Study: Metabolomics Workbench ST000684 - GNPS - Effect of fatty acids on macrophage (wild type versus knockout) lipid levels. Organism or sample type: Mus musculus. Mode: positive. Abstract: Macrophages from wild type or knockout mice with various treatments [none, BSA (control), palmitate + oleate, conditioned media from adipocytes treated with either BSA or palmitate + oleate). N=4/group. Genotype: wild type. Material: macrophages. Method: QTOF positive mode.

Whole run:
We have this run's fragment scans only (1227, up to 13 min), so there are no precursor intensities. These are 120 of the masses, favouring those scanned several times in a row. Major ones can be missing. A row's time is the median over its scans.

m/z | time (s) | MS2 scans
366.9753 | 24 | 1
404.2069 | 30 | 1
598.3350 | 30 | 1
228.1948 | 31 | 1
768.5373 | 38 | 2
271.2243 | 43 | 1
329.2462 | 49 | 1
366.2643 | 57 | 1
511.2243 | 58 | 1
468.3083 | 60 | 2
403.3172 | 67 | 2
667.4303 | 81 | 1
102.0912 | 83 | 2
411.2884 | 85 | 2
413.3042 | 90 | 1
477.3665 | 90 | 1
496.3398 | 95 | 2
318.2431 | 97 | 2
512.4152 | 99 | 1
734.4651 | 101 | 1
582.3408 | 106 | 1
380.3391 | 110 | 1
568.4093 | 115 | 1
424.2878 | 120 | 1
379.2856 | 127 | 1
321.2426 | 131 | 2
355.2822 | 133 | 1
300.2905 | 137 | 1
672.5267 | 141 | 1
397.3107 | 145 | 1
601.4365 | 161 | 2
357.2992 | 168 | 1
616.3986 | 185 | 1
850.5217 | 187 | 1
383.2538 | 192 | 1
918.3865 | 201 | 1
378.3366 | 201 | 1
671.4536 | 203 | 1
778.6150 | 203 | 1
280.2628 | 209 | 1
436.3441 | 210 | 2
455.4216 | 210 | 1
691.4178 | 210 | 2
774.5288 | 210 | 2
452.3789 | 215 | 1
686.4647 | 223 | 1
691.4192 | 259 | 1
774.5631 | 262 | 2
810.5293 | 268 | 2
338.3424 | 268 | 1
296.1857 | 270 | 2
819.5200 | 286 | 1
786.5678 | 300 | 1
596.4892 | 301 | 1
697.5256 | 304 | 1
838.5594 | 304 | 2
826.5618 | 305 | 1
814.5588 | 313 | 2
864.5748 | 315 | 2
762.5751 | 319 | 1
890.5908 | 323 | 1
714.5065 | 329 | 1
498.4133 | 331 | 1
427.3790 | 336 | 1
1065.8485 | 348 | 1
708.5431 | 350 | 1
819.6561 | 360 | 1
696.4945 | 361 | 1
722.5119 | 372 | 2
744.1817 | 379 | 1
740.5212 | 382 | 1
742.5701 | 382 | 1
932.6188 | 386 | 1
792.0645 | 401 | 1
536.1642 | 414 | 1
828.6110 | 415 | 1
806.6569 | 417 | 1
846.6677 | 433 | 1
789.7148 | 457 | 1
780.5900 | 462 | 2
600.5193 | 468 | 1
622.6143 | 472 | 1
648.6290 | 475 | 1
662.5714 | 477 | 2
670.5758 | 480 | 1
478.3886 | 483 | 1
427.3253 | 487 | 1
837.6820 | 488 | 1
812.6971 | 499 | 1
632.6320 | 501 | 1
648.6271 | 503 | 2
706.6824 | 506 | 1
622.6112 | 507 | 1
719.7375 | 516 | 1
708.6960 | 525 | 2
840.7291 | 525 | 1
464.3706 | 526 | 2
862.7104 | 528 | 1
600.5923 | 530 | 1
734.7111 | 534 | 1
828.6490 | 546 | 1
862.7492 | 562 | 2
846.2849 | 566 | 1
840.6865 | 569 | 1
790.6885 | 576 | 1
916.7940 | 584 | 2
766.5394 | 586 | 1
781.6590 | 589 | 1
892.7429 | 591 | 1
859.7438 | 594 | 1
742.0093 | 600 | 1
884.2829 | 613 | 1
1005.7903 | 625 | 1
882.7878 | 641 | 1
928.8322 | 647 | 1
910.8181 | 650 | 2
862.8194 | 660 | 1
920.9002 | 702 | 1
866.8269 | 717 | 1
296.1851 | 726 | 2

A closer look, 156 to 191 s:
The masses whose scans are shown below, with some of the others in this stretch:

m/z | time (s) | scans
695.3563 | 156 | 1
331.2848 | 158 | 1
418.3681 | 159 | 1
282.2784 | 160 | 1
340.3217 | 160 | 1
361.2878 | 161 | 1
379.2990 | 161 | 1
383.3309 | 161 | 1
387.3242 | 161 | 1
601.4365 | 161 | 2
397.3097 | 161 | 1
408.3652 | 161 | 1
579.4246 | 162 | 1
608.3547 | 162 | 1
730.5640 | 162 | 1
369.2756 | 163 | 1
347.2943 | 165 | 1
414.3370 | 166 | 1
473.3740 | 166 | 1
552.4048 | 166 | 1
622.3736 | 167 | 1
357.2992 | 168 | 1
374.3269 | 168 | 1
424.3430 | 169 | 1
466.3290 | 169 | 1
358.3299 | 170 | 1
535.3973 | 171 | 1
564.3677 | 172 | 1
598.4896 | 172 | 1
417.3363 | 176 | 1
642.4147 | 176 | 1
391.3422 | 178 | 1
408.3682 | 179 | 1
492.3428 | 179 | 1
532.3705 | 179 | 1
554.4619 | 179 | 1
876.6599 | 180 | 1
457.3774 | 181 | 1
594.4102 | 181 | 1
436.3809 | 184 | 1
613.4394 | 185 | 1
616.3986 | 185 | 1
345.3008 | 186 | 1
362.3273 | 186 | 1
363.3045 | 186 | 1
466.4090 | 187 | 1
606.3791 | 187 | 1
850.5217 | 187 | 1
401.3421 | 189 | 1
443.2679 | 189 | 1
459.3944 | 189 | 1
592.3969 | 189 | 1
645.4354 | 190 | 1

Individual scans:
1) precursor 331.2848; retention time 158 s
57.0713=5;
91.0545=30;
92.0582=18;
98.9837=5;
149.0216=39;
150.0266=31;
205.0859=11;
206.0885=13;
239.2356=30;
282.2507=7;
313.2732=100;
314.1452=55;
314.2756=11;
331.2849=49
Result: Probably MG 16:0, C19H38O4, as [M+H]+.

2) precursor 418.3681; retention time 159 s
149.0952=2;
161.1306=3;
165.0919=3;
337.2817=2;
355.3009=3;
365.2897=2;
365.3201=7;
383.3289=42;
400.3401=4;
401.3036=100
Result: Ion formula C27H48NO2+; adduct and structure open. A better scan would help confirm this. Some main peaks are unassigned, so the spectrum may be mixed.

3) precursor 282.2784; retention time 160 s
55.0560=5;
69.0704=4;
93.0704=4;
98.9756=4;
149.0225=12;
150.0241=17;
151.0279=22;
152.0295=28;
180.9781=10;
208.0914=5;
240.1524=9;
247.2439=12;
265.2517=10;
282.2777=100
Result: Ion formula C18H36NO+; adduct and structure open. A better scan would help confirm this.

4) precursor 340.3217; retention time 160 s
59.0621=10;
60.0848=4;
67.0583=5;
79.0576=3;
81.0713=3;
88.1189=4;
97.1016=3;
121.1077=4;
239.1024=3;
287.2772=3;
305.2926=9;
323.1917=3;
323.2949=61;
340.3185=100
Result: Ion formula C21H42NO2+; adduct and structure open.
Annotated peaks:
  m/z 340.3185 precursor
  m/z 323.2949 C21H39O2+
  m/z 97.1016 C7H13+

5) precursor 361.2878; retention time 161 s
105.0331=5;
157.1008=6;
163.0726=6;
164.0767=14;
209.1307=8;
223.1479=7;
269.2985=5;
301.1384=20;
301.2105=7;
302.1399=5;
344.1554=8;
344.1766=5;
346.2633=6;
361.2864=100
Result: Tentative composition C27H37+. May be an in-source fragment.

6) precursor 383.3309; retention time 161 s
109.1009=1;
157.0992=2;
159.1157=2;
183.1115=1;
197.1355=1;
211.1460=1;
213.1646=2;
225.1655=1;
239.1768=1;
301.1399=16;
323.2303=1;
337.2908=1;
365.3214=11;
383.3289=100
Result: Tentative composition C27H43O+. A better scan would help confirm this.

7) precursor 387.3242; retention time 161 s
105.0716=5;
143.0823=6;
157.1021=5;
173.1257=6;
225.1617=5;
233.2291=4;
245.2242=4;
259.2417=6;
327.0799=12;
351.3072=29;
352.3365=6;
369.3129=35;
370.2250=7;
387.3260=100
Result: Tentative composition C26H43O2+.

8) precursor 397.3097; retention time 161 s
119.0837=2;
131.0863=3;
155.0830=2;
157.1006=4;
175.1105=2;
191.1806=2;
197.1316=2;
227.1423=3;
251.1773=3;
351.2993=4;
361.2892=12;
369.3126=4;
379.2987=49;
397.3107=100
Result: Ion formula C27H41O2+; adduct and structure open.
Annotated peaks:
  m/z 397.3107 precursor
  m/z 379.2987 C27H39O+
  m/z 369.3126 C26H41O+
  m/z 361.2892 C27H37+
  m/z 227.1423 C16H19O+
  m/z 197.1316 C15H17+
  m/z 191.1806 C14H23+
  m/z 175.1105 C12H15O+
  m/z 157.1006 C12H13+
  m/z 131.0863 C10H11+

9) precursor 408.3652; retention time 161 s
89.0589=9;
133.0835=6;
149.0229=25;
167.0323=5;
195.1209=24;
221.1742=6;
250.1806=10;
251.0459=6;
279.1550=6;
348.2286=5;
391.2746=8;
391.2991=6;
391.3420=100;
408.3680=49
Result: Tentative composition C22H50NO5+. A better scan would help confirm this.
Annotated peaks:
  m/z 408.3680 precursor
  m/z 391.3420 C22H47O5+
  m/z 221.1742 C11H25O4+
Structure candidates for C22H46O5 [M+NH4]+, most likely first:
  2-[2-[2-(2-tetradecoxyethoxy)ethoxy]ethoxy]ethanol, CCCCCCCCCCCCCCOCCOCCOCCOCCO (0.23)
  something else (0.77)

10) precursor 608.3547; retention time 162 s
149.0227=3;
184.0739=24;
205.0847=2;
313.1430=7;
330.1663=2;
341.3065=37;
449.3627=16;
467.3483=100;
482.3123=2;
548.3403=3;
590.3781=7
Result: Formula candidates: C29H55NO10P+, score 0.33. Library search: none.

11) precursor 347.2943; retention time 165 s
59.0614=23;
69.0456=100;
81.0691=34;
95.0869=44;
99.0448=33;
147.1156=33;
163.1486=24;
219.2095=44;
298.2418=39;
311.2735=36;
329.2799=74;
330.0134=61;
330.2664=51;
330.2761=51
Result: Mass differences fit NH3 to 330.2664, 2 H2O to 311.2735. By mass alone: 163.1486 C12H19+, 99.0448 C5H7O2+, 69.0456 C3H5N2+, 59.0614 C2H7N2+. No formula scored well. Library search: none.

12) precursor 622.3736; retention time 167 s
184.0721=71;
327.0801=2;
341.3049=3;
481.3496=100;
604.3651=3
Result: Ion formula C30H57NO10P+; adduct and structure open.
Annotated peaks:
  m/z 481.3496 C28H49O6+
  m/z 184.0721 C5H15NO4P+

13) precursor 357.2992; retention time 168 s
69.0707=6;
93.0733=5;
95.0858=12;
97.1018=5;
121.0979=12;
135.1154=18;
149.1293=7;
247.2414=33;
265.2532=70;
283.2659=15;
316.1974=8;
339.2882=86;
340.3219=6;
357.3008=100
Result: Likely formula C21H40O4 ([M+H]+, ion C21H41O4+).
Annotated peaks:
  m/z 357.3008 precursor
  m/z 339.2882 C21H39O3+
  m/z 265.2532 C18H33O+
  m/z 247.2414 C18H31+
  m/z 97.1018 C7H13+
  m/z 95.0858 C7H11+
  m/z 69.0707 C5H9+

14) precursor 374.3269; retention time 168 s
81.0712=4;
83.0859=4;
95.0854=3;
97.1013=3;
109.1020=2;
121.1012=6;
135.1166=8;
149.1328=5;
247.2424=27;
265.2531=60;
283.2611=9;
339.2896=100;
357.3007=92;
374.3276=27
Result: Elutes with scan 13, and together they fit one molecule, C21H40O4, as [M+H]+ there and [M+NH4]+ here. Lipid MG 18:1 (C21H40O4, [M+NH4]+); chains and positions are not fixed.
Annotated peaks:
  m/z 374.3276 precursor
  m/z 357.3007 C21H41O4+
  m/z 339.2896 C21H39O3+
  m/z 283.2611 C18H35O2+
  m/z 265.2531 C18H33O+
  m/z 247.2424 C18H31+
  m/z 149.1328 C11H17+
  m/z 135.1166 C10H15+
  m/z 121.1012 C9H13+

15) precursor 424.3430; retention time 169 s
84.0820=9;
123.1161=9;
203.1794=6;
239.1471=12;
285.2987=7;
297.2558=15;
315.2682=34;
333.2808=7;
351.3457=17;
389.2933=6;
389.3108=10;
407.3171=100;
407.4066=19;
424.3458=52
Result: A weak lead: MG 22:4, C25H42O4, [M+NH4]+.
Annotated peaks:
  m/z 424.3458 precursor
  m/z 407.3171 C25H43O4+
  m/z 333.2808 C22H37O2+
  m/z 315.2682 C22H35O+
  m/z 297.2558 C22H33+
  m/z 203.1794 C15H23+
  m/z 123.1161 C9H15+

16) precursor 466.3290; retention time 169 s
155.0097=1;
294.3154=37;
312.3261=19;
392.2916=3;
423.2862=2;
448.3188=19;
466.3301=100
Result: Likely formula C23H48NO6P ([M+H]+, ion C23H49NO6P+). Likely class: Glycerophospholipids.
Annotated peaks:
  m/z 466.3301 precursor
  m/z 448.3188 C23H47NO5P+
  m/z 423.2862 C21H44O6P+
  m/z 392.2916 C20H43NO4P+
  m/z 312.3261 C20H42NO+
  m/z 294.3154 C20H40N+

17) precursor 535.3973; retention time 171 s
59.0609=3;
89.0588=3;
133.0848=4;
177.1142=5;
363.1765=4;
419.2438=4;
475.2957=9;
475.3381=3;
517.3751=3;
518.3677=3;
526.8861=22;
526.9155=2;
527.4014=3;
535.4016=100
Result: By mass alone: 89.0588 C4H9O2+, 59.0609 C2H7N2+. No formula scored well. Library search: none.

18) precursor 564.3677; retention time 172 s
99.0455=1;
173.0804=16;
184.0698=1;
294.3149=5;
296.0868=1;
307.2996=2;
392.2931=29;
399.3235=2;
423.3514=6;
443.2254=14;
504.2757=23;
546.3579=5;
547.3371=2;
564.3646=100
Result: Mass differences fit H2O to 546.3579, C2H8NO4P to 423.3514. No formula scored well. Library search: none.

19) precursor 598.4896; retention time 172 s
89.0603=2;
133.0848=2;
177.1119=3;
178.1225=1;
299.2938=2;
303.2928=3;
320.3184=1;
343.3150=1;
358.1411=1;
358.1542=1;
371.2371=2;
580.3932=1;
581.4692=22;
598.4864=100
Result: Ion formula C31H68NO9+; adduct and structure open. A better scan would help confirm this.

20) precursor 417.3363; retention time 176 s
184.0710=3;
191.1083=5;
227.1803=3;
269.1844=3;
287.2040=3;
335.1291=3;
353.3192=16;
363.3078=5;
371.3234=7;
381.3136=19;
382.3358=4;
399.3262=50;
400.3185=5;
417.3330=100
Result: Likely formula C27H44O3 ([M+H]+, ion C27H45O3+). A better scan would help confirm this.
Annotated peaks:
  m/z 417.3330 precursor
  m/z 399.3262 C27H43O2+
  m/z 381.3136 C27H41O+
  m/z 353.3192 C26H41+
  m/z 227.1803 C17H23+
Structure candidates for C27H44O3 [M+H]+, most likely first:
  Secalciferol, C=C1CCC(O)CC1=CC=C1CCCC2(C)C1CCC2C(C)CCC(O)C(C)(C)O (0.32)
  Tacalcitol, C=C1C(=CC=C2CCCC3(C)C2CCC3C(C)CCC(O)C(C)C)CC(O)CC1O (0.25)
  3-hydroxy-5-cholestenoic acid, CC(CCCC(C)C1CCC2C3CC=C4CC(O)CCC4(C)C3CCC12C)C(=O)O (0.03)
  something else (0.40)

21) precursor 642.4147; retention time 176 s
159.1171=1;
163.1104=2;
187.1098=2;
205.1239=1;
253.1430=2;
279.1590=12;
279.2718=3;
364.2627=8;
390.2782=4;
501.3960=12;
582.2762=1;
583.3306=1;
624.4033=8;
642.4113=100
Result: PE 29:4, C34H60NO8P, [M+H]+; phosphatidylethanolamine by its class-specific fragments.
Annotated peaks:
  m/z 642.4113 precursor
  m/z 624.4033 C34H59NO7P+
  m/z 501.3960 C32H53O4+
  m/z 390.2782 C20H41NO4P+
  m/z 364.2627 C18H39NO4P+
  m/z 279.1590 C16H23O4+
  m/z 253.1430 C14H21O4+
  m/z 159.1171 C12H15+

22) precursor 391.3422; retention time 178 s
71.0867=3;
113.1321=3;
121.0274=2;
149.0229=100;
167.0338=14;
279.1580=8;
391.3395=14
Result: Tentative composition C22H47O5+. This spectrum alone may not be enough to confirm it.

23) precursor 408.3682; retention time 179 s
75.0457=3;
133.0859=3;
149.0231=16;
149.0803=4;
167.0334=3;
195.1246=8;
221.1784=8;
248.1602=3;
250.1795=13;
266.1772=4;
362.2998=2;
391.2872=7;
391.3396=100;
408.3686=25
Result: Tentative composition C22H50NO5+.
Annotated peaks:
  m/z 408.3686 precursor
  m/z 391.3396 C22H47O5+
  m/z 149.0803 C6H13O4+
Structure candidates for C22H46O5 [M+NH4]+, most likely first:
  2-[2-[2-(2-tetradecoxyethoxy)ethoxy]ethoxy]ethanol, CCCCCCCCCCCCCCOCCOCCOCCOCCO (0.21)
  CC(C)CCCC(C)CCCC(C)CCCOCC(O)COCC(O)CO (0.14)
  3-(3-hexadecoxy-2-hydroxypropoxy)propane-1,2-diol, CCCCCCCCCCCCCCCCOCC(O)COCC(O)CO (0.03)
  something else (0.62)

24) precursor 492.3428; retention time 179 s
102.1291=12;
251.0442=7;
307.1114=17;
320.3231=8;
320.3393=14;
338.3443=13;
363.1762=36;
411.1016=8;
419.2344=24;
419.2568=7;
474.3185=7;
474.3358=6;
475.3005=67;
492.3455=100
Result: Tentative composition C25H51NO6P+. A better scan would help confirm this.

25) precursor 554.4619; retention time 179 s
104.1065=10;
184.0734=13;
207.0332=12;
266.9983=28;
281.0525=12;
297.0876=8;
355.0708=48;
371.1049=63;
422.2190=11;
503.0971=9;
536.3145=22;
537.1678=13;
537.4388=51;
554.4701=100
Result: By mass alone: 104.1065 C5H14NO+. Commonly read as 104.1065 (choline), though other structures fit. No formula scored well. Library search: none.

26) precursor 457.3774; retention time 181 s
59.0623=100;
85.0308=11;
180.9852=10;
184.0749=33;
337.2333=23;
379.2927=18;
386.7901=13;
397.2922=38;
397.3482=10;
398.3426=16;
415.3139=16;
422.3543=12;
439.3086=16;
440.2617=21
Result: No formula scored well. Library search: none.

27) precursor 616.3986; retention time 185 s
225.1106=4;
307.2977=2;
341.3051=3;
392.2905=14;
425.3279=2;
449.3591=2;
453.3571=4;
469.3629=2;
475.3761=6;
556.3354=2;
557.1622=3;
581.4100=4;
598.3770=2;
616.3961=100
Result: Fragments are those of a phosphatidylethanolamine. Mass fits PE 27:3, C32H58NO8P, as [M+H]+. Only the total of carbons and double bonds is known.
Annotated peaks:
  m/z 616.3961 precursor
  m/z 556.3354 C29H51NO7P+
  m/z 475.3761 C30H51O4+
  m/z 469.3629 C24H54O6P+
  m/z 453.3571 C27H49O5+
  m/z 449.3591 C28H49O4+
  m/z 425.3279 C25H45O5+
  m/z 392.2905 C20H43NO4P+
  m/z 341.3051 C21H41O3+
  m/z 307.2977 C21H39O+
  m/z 225.1106 C12H17O4+

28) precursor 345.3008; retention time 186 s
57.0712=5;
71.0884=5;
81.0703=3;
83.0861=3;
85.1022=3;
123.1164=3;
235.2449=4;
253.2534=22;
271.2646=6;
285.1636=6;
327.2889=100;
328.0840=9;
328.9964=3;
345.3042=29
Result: Ion formula C20H41O4+; adduct and structure open. Likely class: Glycerolipids.
Annotated peaks:
  m/z 327.2889 C20H39O3+
  m/z 271.2646 C17H35O2+
  m/z 253.2534 C17H33O+

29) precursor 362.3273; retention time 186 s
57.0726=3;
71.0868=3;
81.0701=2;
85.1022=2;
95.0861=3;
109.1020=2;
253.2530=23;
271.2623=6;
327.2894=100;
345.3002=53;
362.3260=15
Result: Probably MG 17:0, C20H40O4, as [M+NH4]+.
Annotated peaks:
  m/z 362.3260 precursor
  m/z 345.3002 C20H41O4+
  m/z 327.2894 C20H39O3+
  m/z 271.2623 C17H35O2+
  m/z 253.2530 C17H33O+

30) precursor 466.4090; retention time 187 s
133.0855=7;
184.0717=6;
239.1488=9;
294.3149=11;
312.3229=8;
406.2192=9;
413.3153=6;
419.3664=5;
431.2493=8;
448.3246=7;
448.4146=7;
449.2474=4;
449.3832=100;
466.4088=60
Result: [M+NH4]+ of C25H52O6; a weak lead is CCCCCCCCCCCCCCCOCCOCCOCCOCCOCCO or something close to it. A better scan would help confirm this.
Annotated peaks:
  m/z 466.4088 precursor
  m/z 449.3832 C25H53O6+
  m/z 239.1488 C10H23O6+

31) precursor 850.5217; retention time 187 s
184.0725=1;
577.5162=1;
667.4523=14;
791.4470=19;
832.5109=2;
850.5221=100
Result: Likely formula C44H78NO11P ([M+Na]+, ion C44H78NNaO11P+).
Annotated peaks:
  m/z 850.5221 precursor
  m/z 832.5109 C44H76NNaO10P+
  m/z 791.4470 C41H69NaO11P+
Structure candidates for C44H78NO11P [M+Na]+, most likely first:
  CCCCCC=CCC1C(=CC2OC2CCCC(=O)OC(COC(=O)CCCCCCCCCCCCCCC)COP(=O)([O-])OCC[N+](C)(C)C)C(=O)CC1O (0.25)
  CCCCCC=CCC=CCCCCCCCC(=O)OCC(COP(=O)([O-])OCC[N+](C)(C)C)OC(=O)CC=CCC1C(O)CC(O)C1C=CC(O)CCCCC (0.07)
  CCCCCC=CCC=CCCCCCCCC(=O)OC(COC(=O)CC=CCC1C(O)CC(O)C1C=CC(O)CCCCC)COP(=O)([O-])OCC[N+](C)(C)C (0.06)
  something else (0.62)

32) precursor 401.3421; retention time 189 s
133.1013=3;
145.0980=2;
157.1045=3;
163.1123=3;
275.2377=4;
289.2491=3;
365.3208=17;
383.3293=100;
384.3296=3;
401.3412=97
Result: Ion formula C27H45O2+; adduct and structure open.
Annotated peaks:
  m/z 401.3412 precursor
  m/z 383.3293 C27H43O+
  m/z 365.3208 C27H41+
  m/z 275.2377 C19H31O+

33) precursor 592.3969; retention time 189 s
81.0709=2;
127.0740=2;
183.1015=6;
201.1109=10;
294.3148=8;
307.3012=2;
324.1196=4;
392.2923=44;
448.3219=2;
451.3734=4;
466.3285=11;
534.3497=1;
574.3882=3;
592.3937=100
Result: Formula candidates: C32H54N3O7+, score 0.18. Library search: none.

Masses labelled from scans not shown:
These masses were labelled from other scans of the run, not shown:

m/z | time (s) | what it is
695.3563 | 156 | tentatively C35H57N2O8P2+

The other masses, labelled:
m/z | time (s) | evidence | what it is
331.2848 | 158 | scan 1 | likely MG 16:0, C19H38O4 [M+H]+
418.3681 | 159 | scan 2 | probably C27H48NO2+ (the spectrum may be mixed)
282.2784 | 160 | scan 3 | probably C18H36NO+
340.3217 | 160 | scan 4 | C21H42NO2+
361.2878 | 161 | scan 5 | tentatively C27H37+
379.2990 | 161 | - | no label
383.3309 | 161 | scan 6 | tentatively C27H43O+
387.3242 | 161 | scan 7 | tentatively C26H43O2+
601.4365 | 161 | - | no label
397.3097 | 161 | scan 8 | C27H41O2+
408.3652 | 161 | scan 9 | tentatively C22H50NO5+, in a PEG-type series, so probably a contaminant
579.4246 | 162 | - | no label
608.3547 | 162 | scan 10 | no label
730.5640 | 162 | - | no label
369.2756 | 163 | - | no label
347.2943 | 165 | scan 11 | no label
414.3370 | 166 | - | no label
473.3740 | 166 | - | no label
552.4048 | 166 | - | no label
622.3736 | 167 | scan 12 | C30H57NO10P+
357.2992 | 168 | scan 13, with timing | probably [M+H]+ of the molecule that gives 374.3269 (MG 18:1)
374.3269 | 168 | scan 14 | MG 18:1, C21H40O4 [M+NH4]+
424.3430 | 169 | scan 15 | tentatively MG 22:4, C25H42O4 [M+NH4]+
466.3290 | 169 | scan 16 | probably C23H48NO6P [M+H]+
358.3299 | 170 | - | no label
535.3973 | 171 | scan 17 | no label
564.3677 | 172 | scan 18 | no label
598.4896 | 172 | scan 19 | probably C31H68NO9+
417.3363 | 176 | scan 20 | probably C27H44O3 [M+H]+
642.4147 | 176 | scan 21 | PE 29:4, C34H60NO8P [M+H]+
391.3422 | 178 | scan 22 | tentatively C22H47O5+
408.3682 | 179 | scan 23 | tentatively C22H50NO5+, in a PEG-type series, so probably a contaminant
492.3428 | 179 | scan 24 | tentatively C25H51NO6P+
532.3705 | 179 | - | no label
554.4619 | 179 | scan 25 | no label
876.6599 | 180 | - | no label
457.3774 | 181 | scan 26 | no label
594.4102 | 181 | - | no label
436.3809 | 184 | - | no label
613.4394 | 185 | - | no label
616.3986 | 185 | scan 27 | PE 27:3, C32H58NO8P [M+H]+
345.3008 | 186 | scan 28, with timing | probably [M+H]+ of the molecule that gives 362.3273 (likely MG 17:0)
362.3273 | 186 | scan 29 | likely MG 17:0, C20H40O4 [M+NH4]+
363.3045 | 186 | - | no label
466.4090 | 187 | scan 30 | tentatively CCCCCCCCCCCCCCCOCCOCCOCCOCCOCCO or an isomer, C25H52O6 [M+NH4]+, usually a lab contaminant
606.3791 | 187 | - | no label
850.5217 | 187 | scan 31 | probably C44H78NO11P [M+Na]+
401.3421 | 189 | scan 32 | C27H45O2+
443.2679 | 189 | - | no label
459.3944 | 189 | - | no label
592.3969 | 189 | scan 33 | no label
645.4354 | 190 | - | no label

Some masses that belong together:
- At 168 s, 2 masses probably come from one molecule, MG 18:1 (C21H40O4): 374.3269 [M+NH4]+ and 357.2992 [M+H]+.
- At 186 s, 2 masses probably come from one molecule, likely MG 17:0 (C20H40O4): 362.3273 [M+NH4]+ and 345.3008 [M+H]+.